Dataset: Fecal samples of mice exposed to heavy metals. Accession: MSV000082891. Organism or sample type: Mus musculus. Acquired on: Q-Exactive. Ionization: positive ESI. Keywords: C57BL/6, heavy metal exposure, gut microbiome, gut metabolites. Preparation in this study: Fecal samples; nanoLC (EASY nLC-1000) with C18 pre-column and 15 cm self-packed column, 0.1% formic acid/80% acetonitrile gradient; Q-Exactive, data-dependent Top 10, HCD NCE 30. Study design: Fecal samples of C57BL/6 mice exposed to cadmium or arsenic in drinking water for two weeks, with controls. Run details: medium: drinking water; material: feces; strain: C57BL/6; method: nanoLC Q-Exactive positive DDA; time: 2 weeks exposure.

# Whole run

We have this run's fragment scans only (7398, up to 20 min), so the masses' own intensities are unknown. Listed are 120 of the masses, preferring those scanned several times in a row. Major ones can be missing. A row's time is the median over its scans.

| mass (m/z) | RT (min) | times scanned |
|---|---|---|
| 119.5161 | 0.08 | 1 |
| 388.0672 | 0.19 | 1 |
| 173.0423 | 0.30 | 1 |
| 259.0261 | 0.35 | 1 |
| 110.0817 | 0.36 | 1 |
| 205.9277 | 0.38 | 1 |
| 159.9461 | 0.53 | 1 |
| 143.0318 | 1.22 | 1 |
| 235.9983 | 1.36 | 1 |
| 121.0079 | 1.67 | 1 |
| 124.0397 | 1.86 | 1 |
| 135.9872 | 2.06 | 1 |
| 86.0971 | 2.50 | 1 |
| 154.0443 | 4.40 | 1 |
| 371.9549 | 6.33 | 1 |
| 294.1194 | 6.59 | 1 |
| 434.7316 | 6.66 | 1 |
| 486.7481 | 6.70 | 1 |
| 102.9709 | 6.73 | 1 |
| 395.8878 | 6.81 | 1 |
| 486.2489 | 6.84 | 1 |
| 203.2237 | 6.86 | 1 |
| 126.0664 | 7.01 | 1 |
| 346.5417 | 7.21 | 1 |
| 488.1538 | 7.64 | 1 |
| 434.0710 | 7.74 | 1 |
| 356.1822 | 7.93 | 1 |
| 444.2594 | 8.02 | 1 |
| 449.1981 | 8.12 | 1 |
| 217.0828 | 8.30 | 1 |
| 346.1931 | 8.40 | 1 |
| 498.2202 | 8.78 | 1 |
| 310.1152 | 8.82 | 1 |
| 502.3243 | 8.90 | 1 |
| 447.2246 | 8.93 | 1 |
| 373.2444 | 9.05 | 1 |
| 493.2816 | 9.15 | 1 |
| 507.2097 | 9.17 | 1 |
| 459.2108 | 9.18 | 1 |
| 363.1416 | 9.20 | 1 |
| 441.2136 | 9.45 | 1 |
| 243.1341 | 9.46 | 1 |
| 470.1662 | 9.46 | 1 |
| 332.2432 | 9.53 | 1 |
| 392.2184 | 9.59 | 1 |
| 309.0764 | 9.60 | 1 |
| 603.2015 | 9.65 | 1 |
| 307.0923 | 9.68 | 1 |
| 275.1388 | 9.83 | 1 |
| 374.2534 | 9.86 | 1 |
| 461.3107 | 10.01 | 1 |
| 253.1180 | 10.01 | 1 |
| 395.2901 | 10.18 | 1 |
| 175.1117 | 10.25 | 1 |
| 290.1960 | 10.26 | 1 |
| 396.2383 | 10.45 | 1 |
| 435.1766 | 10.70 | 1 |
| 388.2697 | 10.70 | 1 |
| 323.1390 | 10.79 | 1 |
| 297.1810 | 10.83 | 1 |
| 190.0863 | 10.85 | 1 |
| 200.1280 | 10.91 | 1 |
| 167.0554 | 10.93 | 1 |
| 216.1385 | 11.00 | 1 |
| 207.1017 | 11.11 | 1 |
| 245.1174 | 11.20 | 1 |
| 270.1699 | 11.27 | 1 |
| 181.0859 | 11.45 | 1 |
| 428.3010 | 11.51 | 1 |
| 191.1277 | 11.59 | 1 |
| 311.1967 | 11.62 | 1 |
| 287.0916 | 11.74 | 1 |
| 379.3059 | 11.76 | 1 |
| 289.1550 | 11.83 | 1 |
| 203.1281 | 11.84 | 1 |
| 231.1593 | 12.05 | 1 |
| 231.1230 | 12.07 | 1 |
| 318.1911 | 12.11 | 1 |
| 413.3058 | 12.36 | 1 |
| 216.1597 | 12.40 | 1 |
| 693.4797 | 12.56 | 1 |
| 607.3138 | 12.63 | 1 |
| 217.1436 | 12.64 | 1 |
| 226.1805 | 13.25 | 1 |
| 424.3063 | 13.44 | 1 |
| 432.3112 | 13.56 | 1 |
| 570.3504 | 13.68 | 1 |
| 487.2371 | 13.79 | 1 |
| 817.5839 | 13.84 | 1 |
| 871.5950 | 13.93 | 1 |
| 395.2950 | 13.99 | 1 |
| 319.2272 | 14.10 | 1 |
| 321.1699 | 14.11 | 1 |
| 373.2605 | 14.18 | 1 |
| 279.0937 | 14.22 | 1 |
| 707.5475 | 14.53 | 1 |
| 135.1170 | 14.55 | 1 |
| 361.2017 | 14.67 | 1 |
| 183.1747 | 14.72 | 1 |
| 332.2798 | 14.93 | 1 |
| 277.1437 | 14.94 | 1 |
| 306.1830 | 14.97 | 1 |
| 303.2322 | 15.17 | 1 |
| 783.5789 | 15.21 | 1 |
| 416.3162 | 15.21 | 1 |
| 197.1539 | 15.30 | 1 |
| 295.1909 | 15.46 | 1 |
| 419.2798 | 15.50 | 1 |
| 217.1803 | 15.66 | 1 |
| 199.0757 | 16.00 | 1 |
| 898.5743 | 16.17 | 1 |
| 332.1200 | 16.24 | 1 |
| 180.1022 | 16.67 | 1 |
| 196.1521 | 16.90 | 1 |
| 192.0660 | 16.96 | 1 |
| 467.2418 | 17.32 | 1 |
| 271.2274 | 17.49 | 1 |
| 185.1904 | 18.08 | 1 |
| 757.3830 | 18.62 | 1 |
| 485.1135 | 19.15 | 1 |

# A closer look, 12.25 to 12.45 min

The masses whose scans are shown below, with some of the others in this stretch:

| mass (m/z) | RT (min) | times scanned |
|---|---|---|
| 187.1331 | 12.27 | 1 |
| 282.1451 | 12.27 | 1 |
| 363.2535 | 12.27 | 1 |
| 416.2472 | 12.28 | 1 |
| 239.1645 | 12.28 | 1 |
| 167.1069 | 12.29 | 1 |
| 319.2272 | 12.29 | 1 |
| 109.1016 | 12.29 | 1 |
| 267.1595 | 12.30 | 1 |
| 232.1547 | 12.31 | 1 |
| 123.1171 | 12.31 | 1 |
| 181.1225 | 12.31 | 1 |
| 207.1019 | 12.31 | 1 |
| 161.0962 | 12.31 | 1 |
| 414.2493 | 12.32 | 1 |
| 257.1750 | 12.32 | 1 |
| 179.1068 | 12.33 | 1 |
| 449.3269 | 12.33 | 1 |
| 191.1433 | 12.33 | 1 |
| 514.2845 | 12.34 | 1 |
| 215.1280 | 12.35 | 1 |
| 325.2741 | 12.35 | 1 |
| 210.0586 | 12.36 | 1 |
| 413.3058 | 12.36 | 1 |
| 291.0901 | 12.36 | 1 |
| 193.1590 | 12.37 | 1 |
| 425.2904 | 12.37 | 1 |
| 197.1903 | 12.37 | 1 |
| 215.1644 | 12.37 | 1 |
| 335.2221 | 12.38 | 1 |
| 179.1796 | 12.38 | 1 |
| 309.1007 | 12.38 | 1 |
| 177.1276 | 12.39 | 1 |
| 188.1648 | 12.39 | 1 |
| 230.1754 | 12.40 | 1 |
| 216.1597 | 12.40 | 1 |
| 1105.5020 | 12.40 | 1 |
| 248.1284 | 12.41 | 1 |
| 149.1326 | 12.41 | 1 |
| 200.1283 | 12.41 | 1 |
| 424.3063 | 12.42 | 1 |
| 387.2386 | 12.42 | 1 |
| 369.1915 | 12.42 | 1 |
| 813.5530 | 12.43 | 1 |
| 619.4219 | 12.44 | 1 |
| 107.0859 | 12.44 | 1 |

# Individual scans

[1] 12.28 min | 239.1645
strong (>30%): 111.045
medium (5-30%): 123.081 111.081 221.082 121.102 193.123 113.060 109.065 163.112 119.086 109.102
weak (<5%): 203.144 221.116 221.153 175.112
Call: Composition C14H23O3+; not identified further. Estimated probability 1.00.
Peak assignments: 203.144 = C14H19O+ (loss of 2 H2O); 193.123 = C12H17O2+ (loss of C2H6O); 175.112 = C12H15O+; 163.112 = C11H15O+ (loss of C3H8O2); 123.081 = C8H11O+; 121.102 = C9H13+; 119.086 = C9H11+; 113.060 = C6H9O2+; 111.081 = C7H11O+; 111.045 = C6H7O2+; 109.102 = C8H13+; 109.065 = C7H9O+

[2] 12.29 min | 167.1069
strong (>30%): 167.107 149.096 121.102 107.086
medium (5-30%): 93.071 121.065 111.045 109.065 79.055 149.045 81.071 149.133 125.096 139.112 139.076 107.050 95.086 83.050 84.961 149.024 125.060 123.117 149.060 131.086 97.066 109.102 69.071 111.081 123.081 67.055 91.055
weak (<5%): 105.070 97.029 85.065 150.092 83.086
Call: Composition C10H15O2+; not identified further. Estimated probability 1.00.
Peak assignments: 167.107 = C10H15O2+ (precursor); 149.096 = C10H13O+ (loss of H2O); 139.112 = C9H15O+ (loss of CO); 139.076 = C8H11O2+ (loss of C2H4); 131.086 = C10H11+ (loss of 2 H2O); 125.096 = C8H13O+ (loss of C2H2O); 125.060 = C7H9O2+ (loss of C3H6); 123.117 = C9H15+ (loss of CO2); 123.081 = C8H11O+ (loss of C2H4O); 121.102 = C9H13+ (loss of CH2O2); 121.065 = C8H9O+ (loss of C2H6O); 111.081 = C7H11O+ (loss of C3H4O); 111.045 = C6H7O2+ (loss of C4H8); 109.102 = C8H13+ (loss of C2H2O2); 109.065 = C7H9O+ (loss of C3H6O); 107.086 = C8H11+ (loss of C2H4O2); 107.050 = C7H7O+ (loss of C3H8O); 105.070 = C8H9+ (loss of C2H6O2); 97.066 = C6H9O+ (loss of C4H6O); 97.029 = C5H5O2+ (loss of C5H10); 95.086 = C7H11+ (loss of C3H4O2); 93.071 = C7H9+ (loss of C3H6O2); 91.055 = C7H7+ (loss of C3H8O2); 85.065 = C5H9O+ (loss of C5H6O); 83.086 = C6H11+ (loss of C4H4O2); 83.050 = C5H7O+ (loss of C5H8O); 81.071 = C6H9+ (loss of C4H6O2); 79.055 = C6H7+ (loss of C4H8O2); 69.071 = C5H9+ (loss of C5H6O2); 67.055 = C5H7+

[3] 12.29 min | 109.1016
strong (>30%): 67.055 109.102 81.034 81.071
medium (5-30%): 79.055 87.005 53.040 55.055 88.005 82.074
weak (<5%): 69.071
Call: Composition C8H13+; not identified further. Estimated probability 1.00.
Peak assignments: 109.102 = C8H13+ (precursor); 81.071 = C6H9+ (loss of C2H4); 79.055 = C6H7+ (loss of C2H6); 69.071 = C5H9+ (loss of C3H4); 67.055 = C5H7+ (loss of C3H6); 55.055 = C4H7+ (loss of C4H6); 53.040 = C4H5+ (loss of C4H8)

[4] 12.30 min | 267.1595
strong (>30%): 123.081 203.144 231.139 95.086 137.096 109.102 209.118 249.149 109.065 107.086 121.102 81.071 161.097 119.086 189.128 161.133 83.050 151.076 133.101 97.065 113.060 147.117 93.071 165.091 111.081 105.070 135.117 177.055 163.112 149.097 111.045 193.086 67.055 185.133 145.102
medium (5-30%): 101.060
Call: Composition C15H23O4+; not identified further. Estimated probability 1.00.
Peak assignments: 249.149 = C15H21O3+ (loss of H2O); 231.139 = C15H19O2+ (loss of 2 H2O); 209.118 = C12H17O3+ (loss of C3H6O); 203.144 = C14H19O+ (loss of CH2O2 + H2O); 193.086 = C11H13O3+ (loss of C4H10O); 189.128 = C13H17O+ (loss of C2H6O3); 185.133 = C14H17+; 165.091 = C10H13O2+; 163.112 = C11H15O+; 161.133 = C12H17+; 161.097 = C11H13O+; 151.076 = C9H11O2+; 149.097 = C10H13O+; 147.117 = C11H15+; 145.102 = C11H13+; 137.096 = C9H13O+; 135.117 = C10H15+; 133.101 = C10H13+; 123.081 = C8H11O+; 121.102 = C9H13+; 119.086 = C9H11+; 113.060 = C6H9O2+; 111.081 = C7H11O+; 111.045 = C6H7O2+; 109.102 = C8H13+; 109.065 = C7H9O+; 107.086 = C8H11+; 105.070 = C8H9+; 101.060 = C5H9O2+; 97.065 = C6H9O+; 95.086 = C7H11+; 93.071 = C7H9+; 83.050 = C5H7O+; 81.071 = C6H9+; 67.055 = C5H7+

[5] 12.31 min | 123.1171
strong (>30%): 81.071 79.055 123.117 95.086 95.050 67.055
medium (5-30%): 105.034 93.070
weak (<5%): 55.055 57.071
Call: Composition C9H15+; not identified further. Estimated probability 1.00.
Peak assignments: 123.117 = C9H15+ (precursor); 95.086 = C7H11+ (loss of C2H4); 93.070 = C7H9+ (loss of C2H6); 81.071 = C6H9+ (loss of C3H6); 79.055 = C6H7+ (loss of C3H8); 67.055 = C5H7+ (loss of C4H8); 57.071 = C4H9+ (loss of C5H6); 55.055 = C4H7+ (loss of C5H8)

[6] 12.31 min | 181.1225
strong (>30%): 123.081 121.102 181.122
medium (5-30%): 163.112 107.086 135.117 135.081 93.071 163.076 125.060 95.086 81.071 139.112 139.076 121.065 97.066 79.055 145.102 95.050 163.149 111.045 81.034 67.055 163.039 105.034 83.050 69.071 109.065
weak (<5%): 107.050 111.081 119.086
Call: Composition C11H17O2+; not identified further. Estimated probability 1.00.
Peak assignments: 181.122 = C11H17O2+ (precursor); 163.112 = C11H15O+ (loss of H2O); 145.102 = C11H13+ (loss of 2 H2O); 139.112 = C9H15O+ (loss of C2H2O); 139.076 = C8H11O2+ (loss of C3H6); 135.117 = C10H15+ (loss of CH2O2); 135.081 = C9H11O+ (loss of C2H6O); 125.060 = C7H9O2+ (loss of C4H8); 123.081 = C8H11O+ (loss of C3H6O); 121.102 = C9H13+ (loss of C2H4O2); 121.065 = C8H9O+ (loss of C3H8O); 119.086 = C9H11+ (loss of C2H6O2); 111.081 = C7H11O+ (loss of C4H6O); 111.045 = C6H7O2+ (loss of C5H10); 109.065 = C7H9O+ (loss of C4H8O); 107.086 = C8H11+ (loss of C3H6O2); 107.050 = C7H7O+ (loss of C4H10O); 97.066 = C6H9O+ (loss of C5H8O); 95.086 = C7H11+ (loss of C4H6O2); 95.050 = C6H7O+ (loss of C5H10O); 93.071 = C7H9+ (loss of C4H8O2); 83.050 = C5H7O+ (loss of C6H10O); 81.071 = C6H9+; 81.034 = C5H5O+; 79.055 = C6H7+; 69.071 = C5H9+; 67.055 = C5H7+

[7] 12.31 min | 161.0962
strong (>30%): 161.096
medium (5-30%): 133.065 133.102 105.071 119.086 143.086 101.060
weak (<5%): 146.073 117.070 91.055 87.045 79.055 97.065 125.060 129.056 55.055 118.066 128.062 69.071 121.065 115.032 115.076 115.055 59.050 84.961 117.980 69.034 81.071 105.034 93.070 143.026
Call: Composition C11H13O+; not identified further. Estimated probability 0.99.
Peak assignments: 161.096 = C11H13O+ (precursor); 146.073 = C10H10O+•; 143.086 = C11H11+ (loss of H2O); 133.102 = C10H13+ (loss of CO); 133.065 = C9H9O+ (loss of C2H4); 128.062 = C10H8+•; 121.065 = C8H9O+ (loss of C3H4); 119.086 = C9H11+ (loss of C2H2O); 117.070 = C9H9+ (loss of C2H4O); 115.055 = C9H7+ (loss of C2H6O); 105.071 = C8H9+ (loss of C3H4O); 105.034 = C7H5O+ (loss of C4H8); 97.065 = C6H9O+ (loss of C5H4); 93.070 = C7H9+ (loss of C4H4O); 91.055 = C7H7+ (loss of C4H6O); 81.071 = C6H9+ (loss of C5H4O); 79.055 = C6H7+ (loss of C5H6O); 69.071 = C5H9+ (loss of C6H4O); 69.034 = C4H5O+ (loss of C7H8); 59.050 = C3H7O+; 55.055 = C4H7+

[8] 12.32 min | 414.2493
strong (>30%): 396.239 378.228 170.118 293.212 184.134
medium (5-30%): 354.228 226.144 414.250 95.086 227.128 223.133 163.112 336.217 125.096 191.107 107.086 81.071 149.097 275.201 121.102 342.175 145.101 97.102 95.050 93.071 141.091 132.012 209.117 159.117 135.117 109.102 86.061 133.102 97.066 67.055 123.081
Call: Likely formula C21H35NO7 ([M+H]+, ion C21H36NO7+). Estimated probability 0.84.
Peak assignments: 414.250 = C21H36NO7+ (precursor); 396.239 = C21H34NO6+ (loss of H2O); 378.228 = C21H32NO5+ (loss of 2 H2O); 354.228 = C19H32NO5+ (loss of C2H4O2); 336.217 = C19H30NO4+ (loss of C2H6O3); 293.212 = C18H29O3+; 275.201 = C18H27O2+; 227.128 = C12H19O4+; 226.144 = C12H20NO3+; 223.133 = C13H19O3+; 209.117 = C12H17O3+; 191.107 = C12H15O2+; 184.134 = C10H18NO2+; 170.118 = C9H16NO2+; 163.112 = C11H15O+; 159.117 = C12H15+; 149.097 = C10H13O+; 145.101 = C11H13+; 141.091 = C8H13O2+; 135.117 = C10H15+; 133.102 = C10H13+; 125.096 = C8H13O+; 123.081 = C8H11O+; 121.102 = C9H13+; 109.102 = C8H13+; 107.086 = C8H11+; 97.102 = C7H13+; 97.066 = C6H9O+; 95.086 = C7H11+; 95.050 = C6H7O+; 93.071 = C7H9+; 86.061 = C4H8NO+; 81.071 = C6H9+; 67.055 = C5H7+

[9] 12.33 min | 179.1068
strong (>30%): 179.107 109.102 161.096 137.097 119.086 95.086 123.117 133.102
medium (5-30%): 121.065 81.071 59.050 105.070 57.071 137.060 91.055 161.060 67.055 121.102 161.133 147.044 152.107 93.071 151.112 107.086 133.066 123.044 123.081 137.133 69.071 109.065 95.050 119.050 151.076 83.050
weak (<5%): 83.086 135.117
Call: Composition C11H15O2+; not identified further. Estimated probability 1.00.
Peak assignments: 179.107 = C11H15O2+ (precursor); 161.096 = C11H13O+ (loss of H2O); 151.112 = C10H15O+ (loss of CO); 151.076 = C9H11O2+ (loss of C2H4); 137.097 = C9H13O+ (loss of C2H2O); 137.060 = C8H9O2+ (loss of C3H6); 135.117 = C10H15+ (loss of CO2); 133.102 = C10H13+ (loss of CH2O2); 133.066 = C9H9O+ (loss of C2H6O); 123.117 = C9H15+ (loss of C2O2); 123.081 = C8H11O+ (loss of C3H4O); 123.044 = C7H7O2+ (loss of C4H8); 121.102 = C9H13+ (loss of C2H2O2); 121.065 = C8H9O+ (loss of C3H6O); 119.086 = C9H11+ (loss of C2H4O2); 119.050 = C8H7O+ (loss of C3H8O); 109.102 = C8H13+ (loss of C3H2O2); 109.065 = C7H9O+ (loss of C4H6O); 107.086 = C8H11+ (loss of C3H4O2); 105.070 = C8H9+ (loss of C3H6O2); 95.086 = C7H11+ (loss of C4H4O2); 95.050 = C6H7O+ (loss of C5H8O); 93.071 = C7H9+ (loss of C4H6O2); 91.055 = C7H7+ (loss of C4H8O2); 83.086 = C6H11+ (loss of C5H4O2); 83.050 = C5H7O+ (loss of C6H8O); 81.071 = C6H9+ (loss of C5H6O2); 69.071 = C5H9+; 67.055 = C5H7+; 59.050 = C3H7O+; 57.071 = C4H9+

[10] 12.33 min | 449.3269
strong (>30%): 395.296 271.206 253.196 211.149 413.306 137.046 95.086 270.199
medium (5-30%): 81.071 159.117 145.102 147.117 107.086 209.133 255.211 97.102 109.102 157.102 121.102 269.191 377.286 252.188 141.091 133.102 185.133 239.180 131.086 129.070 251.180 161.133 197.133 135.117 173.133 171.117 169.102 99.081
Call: Composition C27H45O5+; not identified further. Estimated probability 1.00.
Chance of each structure: CC(CCCC(C)C1C(O)CC2C3C(O)CC4CC(O)CCC4(C)C3CC(O)C21C)C(=O)O as [M+H-H2O]+ 15%; 7beta,12alpha-Dihydroxy-3-oxo-5beta-cholestan-26-oic acid, CC(CCCC(C)C1CCC2C3C(O)CC4CC(=O)CCC4(C)C3CC(O)C12C)C(=O)O as [M+H]+ 7%; something else 78%
Peak assignments: 413.306 = C27H41O3+ (loss of 2 H2O); 395.296 = C27H39O2+ (loss of 3 H2O); 377.286 = C27H37O+; 271.206 = C19H27O+; 270.199 = C19H26O+•; 255.211 = C19H27+; 239.180 = C18H23+; 211.149 = C16H19+; 209.133 = C16H17+; 197.133 = C15H17+; 185.133 = C14H17+; 173.133 = C13H17+; 171.117 = C13H15+; 169.102 = C13H13+; 161.133 = C12H17+; 159.117 = C12H15+; 157.102 = C12H13+; 147.117 = C11H15+; 145.102 = C11H13+; 141.091 = C8H13O2+; 135.117 = C10H15+; 133.102 = C10H13+; 131.086 = C10H11+; 129.070 = C10H9+; 121.102 = C9H13+; 109.102 = C8H13+; 107.086 = C8H11+; 99.081 = C6H11O+; 97.102 = C7H13+; 95.086 = C7H11+; 81.071 = C6H9+

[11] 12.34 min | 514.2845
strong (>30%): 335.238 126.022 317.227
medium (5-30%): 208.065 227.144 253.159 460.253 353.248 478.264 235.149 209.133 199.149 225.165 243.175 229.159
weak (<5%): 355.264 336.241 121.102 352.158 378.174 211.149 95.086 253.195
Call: [M+H]+ of C26H43NO7S; best candidate, uncertain: 7-oxo-taurodeoxycholate, CC(CCC(=O)NCCS(=O)(=O)O)C1CCC2C3C(=O)CC4CC(O)CCC4(C)C3CC(O)C12C. Estimated probability 0.53.
Chance of each structure for C26H43NO7S [M+H]+: 7-oxo-taurodeoxycholate, CC(CCC(=O)NCCS(=O)(=O)O)C1CCC2C3C(=O)CC4CC(O)CCC4(C)C3CC(O)C12C 53%; something else 47%
Peak assignments: 478.264 = C26H40NO5S+ (loss of 2 H2O); 460.253 = C26H38NO4S+ (loss of 3 H2O); 355.264 = C24H35O2+; 353.248 = C24H33O2+; 352.158 = C18H26NO4S+; 335.238 = C24H31O+; 317.227 = C24H29+; 253.195 = C19H25+; 253.159 = C18H21O+; 243.175 = C17H23O+; 235.149 = C18H19+; 229.159 = C16H21O+; 227.144 = C16H19O+; 225.165 = C17H21+; 211.149 = C16H19+; 209.133 = C16H17+; 208.065 = C7H14NO4S+; 199.149 = C15H19+; 126.022 = C2H8NO3S+; 121.102 = C9H13+; 95.086 = C7H11+

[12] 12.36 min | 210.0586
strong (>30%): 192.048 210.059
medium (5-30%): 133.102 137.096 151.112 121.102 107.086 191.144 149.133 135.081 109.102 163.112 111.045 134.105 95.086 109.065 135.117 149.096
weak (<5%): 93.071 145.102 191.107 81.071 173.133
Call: Tentative composition C10H12NO2S+. Estimated probability 0.63.
Peak assignments: 210.059 = C10H12NO2S+ (precursor); 192.048 = C10H10NOS+ (loss of H2O); 135.081 = C9H11O+ (loss of CHNOS); 111.045 = C6H7O2+ (loss of C4H5NS); 109.065 = C7H9O+; 107.086 = C8H11+; 95.086 = C7H11+; 93.071 = C7H9+; 81.071 = C6H9+

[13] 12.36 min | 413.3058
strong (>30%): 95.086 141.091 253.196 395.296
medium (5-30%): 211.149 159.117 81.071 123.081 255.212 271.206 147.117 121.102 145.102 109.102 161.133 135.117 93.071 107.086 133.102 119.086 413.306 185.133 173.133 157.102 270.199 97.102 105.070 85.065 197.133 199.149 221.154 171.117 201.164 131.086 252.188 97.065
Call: Level 3: related to the [M+H-H2O]+ ion of 9-acetyl-17-hydroxy-10,14-dimethyl-20-oxahexacyclo[11.9.0.0<2,10>.0<4,9>.0<14, 19>.0<19,21>]docosane, CC(=O)C12CCCCC1CC1C3CC4OC45CC(O)CCC5(C)C3CCC12C, with +C2H4O (+44.0262 Da). That gives C27H41O3+. Treat the relationship as a lead only.
Peak assignments: 413.306 = C27H41O3+ (precursor); 395.296 = C27H39O2+ (loss of H2O); 271.206 = C19H27O+; 221.154 = C14H21O2+; 211.149 = C16H19+; 201.164 = C15H21+; 199.149 = C15H19+; 197.133 = C15H17+; 185.133 = C14H17+; 173.133 = C13H17+; 171.117 = C13H15+; 161.133 = C12H17+; 159.117 = C12H15+; 157.102 = C12H13+; 147.117 = C11H15+; 145.102 = C11H13+; 135.117 = C10H15+; 133.102 = C10H13+; 131.086 = C10H11+; 123.081 = C8H11O+; 121.102 = C9H13+; 119.086 = C9H11+; 109.102 = C8H13+; 107.086 = C8H11+; 105.070 = C8H9+; 95.086 = C7H11+; 93.071 = C7H9+; 81.071 = C6H9+

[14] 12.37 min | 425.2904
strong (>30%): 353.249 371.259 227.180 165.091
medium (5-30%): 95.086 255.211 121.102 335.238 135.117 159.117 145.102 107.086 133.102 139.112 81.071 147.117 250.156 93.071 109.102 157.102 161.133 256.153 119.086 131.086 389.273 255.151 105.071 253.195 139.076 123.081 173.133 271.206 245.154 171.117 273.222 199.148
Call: Likely formula C24H40O6 ([M+H]+, ion C24H41O6+). Estimated probability 0.92.
Chance of each structure for C24H40O6 [M+H]+: CC(CCC(=O)O)C1CCC2C3C(O)C(O)C4CC(O)CCC4(C)C3CC(O)C12C 17%; CC(CCC(=O)O)C1(O)CCC2C3C(O)CC4CC(O)CCC4(C)C3CC(O)C21C 12%; CC(CCC(=O)O)C1C(O)CC2C3C(O)CC4CC(O)CCC4(C)C3CC(O)C21C 8%; 1beta-Hydroxycholic acid, CC(CCC(=O)O)C1CCC2C3C(O)CC4CC(O)CC(O)C4(C)C3CC(O)C12C 8%; something else 55%
Peak assignments: 371.259 = C24H35O3+ (loss of 3 H2O); 353.249 = C24H33O2+; 335.238 = C24H31O+; 273.222 = C19H29O+; 227.180 = C17H23+; 199.148 = C15H19+; 173.133 = C13H17+; 171.117 = C13H15+; 165.091 = C10H13O2+; 161.133 = C12H17+; 159.117 = C12H15+; 157.102 = C12H13+; 147.117 = C11H15+; 145.102 = C11H13+; 139.112 = C9H15O+; 139.076 = C8H11O2+; 135.117 = C10H15+; 133.102 = C10H13+; 131.086 = C10H11+; 123.081 = C8H11O+; 121.102 = C9H13+; 119.086 = C9H11+; 109.102 = C8H13+; 107.086 = C8H11+; 105.071 = C8H9+; 95.086 = C7H11+; 93.071 = C7H9+; 81.071 = C6H9+

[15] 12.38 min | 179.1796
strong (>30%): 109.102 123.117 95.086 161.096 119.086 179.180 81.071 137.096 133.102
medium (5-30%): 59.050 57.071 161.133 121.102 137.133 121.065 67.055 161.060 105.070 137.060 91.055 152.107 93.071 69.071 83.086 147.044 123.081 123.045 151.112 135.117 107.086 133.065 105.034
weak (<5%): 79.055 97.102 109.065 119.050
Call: Composition C13H23+; not identified further. Estimated probability 1.00.
Peak assignments: 179.180 = C13H23+ (precursor); 137.133 = C10H17+ (loss of C3H6); 135.117 = C10H15+ (loss of C3H8); 123.117 = C9H15+ (loss of C4H8); 121.102 = C9H13+ (loss of C4H10); 109.102 = C8H13+ (loss of C5H10); 107.086 = C8H11+ (loss of C5H12); 97.102 = C7H13+ (loss of C6H10); 95.086 = C7H11+ (loss of C6H12); 93.071 = C7H9+ (loss of C6H14); 83.086 = C6H11+ (loss of C7H12); 81.071 = C6H9+ (loss of C7H14); 79.055 = C6H7+; 69.071 = C5H9+; 67.055 = C5H7+; 57.071 = C4H9+

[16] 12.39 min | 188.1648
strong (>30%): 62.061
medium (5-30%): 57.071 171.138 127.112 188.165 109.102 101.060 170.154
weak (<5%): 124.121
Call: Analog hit: N-lauroylethanolamine | CCCCCCCCCCCC(=O)NCCO | [M+H]+ | delta -56.0626 | -C4H8. Likely C10H21NO2, observed as [M+H]+. The scaffold is a hypothesis.
Peak assignments: 188.165 = C10H22NO2+ (precursor); 171.138 = C10H19O2+ (loss of NH3); 170.154 = C10H20NO+ (loss of H2O); 127.112 = C8H15O+ (loss of C2H7NO); 109.102 = C8H13+; 62.061 = C2H8NO+; 57.071 = C4H9+

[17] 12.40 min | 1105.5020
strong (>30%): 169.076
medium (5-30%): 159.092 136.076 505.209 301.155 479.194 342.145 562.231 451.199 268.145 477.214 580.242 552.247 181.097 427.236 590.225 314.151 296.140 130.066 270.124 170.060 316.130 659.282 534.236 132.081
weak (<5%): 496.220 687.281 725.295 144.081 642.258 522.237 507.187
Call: Formula C56H68N10O14 ([M+H]+), rings plus double bonds: 28. No structure assigned.
Peak assignments: 316.130 = C16H18N3O4+; 314.151 = C17H20N3O3+; 301.155 = C17H21N2O3+; 296.140 = C17H18N3O2+; 270.124 = C15H16N3O2+; 268.145 = C16H18N3O+; 181.097 = C9H13N2O2+; 170.060 = C11H8NO+; 169.076 = C11H9N2+; 159.092 = C10H11N2+; 144.081 = C10H10N+; 136.076 = C8H10NO+; 132.081 = C9H10N+; 130.066 = C9H8N+

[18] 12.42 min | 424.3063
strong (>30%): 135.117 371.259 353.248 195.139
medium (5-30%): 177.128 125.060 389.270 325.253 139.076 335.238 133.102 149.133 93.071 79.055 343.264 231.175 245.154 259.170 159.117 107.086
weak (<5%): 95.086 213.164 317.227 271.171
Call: Composition C24H42NO5+; not identified further. Estimated probability 0.98.
Peak assignments: 389.270 = C24H37O4+ (loss of H2O + NH3); 371.259 = C24H35O3+ (loss of 2 H2O + NH3); 353.248 = C24H33O2+; 343.264 = C23H35O2+; 335.238 = C24H31O+; 325.253 = C23H33O+; 231.175 = C16H23O+; 213.164 = C16H21+; 195.139 = C12H19O2+; 177.128 = C12H17O+; 159.117 = C12H15+; 149.133 = C11H17+; 139.076 = C8H11O2+; 135.117 = C10H15+; 133.102 = C10H13+; 125.060 = C7H9O2+; 107.086 = C8H11+; 95.086 = C7H11+; 93.071 = C7H9+; 79.055 = C6H7+

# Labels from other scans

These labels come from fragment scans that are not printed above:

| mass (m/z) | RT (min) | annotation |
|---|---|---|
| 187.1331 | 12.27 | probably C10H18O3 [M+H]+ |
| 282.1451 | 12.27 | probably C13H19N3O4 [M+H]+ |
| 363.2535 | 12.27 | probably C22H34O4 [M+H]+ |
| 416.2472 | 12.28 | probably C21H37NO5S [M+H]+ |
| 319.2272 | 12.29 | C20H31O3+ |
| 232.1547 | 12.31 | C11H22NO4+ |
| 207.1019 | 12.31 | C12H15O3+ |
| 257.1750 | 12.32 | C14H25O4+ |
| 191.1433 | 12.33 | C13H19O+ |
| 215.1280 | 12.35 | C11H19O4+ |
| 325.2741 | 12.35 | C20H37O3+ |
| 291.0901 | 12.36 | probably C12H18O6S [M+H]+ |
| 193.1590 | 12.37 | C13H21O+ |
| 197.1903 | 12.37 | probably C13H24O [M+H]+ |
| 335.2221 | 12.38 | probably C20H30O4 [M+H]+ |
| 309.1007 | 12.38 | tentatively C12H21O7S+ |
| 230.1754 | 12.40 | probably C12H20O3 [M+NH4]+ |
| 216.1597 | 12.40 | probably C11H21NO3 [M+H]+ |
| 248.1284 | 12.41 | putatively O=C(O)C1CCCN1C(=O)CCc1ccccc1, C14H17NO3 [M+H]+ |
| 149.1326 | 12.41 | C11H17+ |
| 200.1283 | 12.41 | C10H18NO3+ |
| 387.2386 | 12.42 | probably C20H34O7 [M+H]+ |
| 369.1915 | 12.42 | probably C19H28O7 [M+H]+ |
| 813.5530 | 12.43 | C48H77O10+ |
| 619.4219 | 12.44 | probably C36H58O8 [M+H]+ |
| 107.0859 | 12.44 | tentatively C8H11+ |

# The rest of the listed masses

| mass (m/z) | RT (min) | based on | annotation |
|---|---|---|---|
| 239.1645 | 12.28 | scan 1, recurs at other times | C14H23O3+ (perhaps background, or a peak's tail) |
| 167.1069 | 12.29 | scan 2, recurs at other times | C10H15O2+ (perhaps background, or a peak's tail) |
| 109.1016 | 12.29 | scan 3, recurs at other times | C8H13+ (perhaps background, or a peak's tail) |
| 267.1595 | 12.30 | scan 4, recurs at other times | C15H23O4+ (perhaps background, or a peak's tail) |
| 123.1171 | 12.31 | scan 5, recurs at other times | C9H15+ (perhaps background, or a peak's tail) |
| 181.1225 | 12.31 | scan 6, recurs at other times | C11H17O2+ (perhaps background, or a peak's tail) |
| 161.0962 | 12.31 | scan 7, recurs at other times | C11H13O+ (perhaps background, or a peak's tail) |
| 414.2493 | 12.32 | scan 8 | probably C21H35NO7 [M+H]+ |
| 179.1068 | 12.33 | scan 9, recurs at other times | C11H15O2+ (perhaps background, or a peak's tail) |
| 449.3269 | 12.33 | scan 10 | C27H45O5+ |
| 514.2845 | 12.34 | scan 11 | tentatively 7-oxo-taurodeoxycholate, C26H43NO7S [M+H]+ |
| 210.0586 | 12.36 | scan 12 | tentatively C10H12NO2S+ |
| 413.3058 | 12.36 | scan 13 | C27H41O3+ |
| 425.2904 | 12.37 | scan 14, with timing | probably [2M+H]+ of the molecule that gives 230.1754 (C12H20O3) |
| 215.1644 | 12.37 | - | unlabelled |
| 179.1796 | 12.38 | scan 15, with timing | probably [M+H-H2O]+ of the molecule that gives 197.1903 (C13H24O) |
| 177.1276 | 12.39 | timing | probably [M+H-2H2O]+ of the molecule that gives 230.1754 (C12H20O3) |
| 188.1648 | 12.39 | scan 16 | probably C10H21NO2 [M+H]+ |
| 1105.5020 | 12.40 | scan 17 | probably C56H68N10O14 [M+H]+ |
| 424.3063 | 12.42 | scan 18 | C24H42NO5+ |

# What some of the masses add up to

- At 12.37 min, 2 masses probably come from one molecule, C13H24O: 197.1903 [M+H]+ and 179.1796 [M+H-H2O]+.
- At 12.40 min, 3 masses probably come from one molecule, C12H20O3: 230.1754 [M+NH4]+, 177.1276 [M+H-2H2O]+ and 425.2904 [2M+H]+.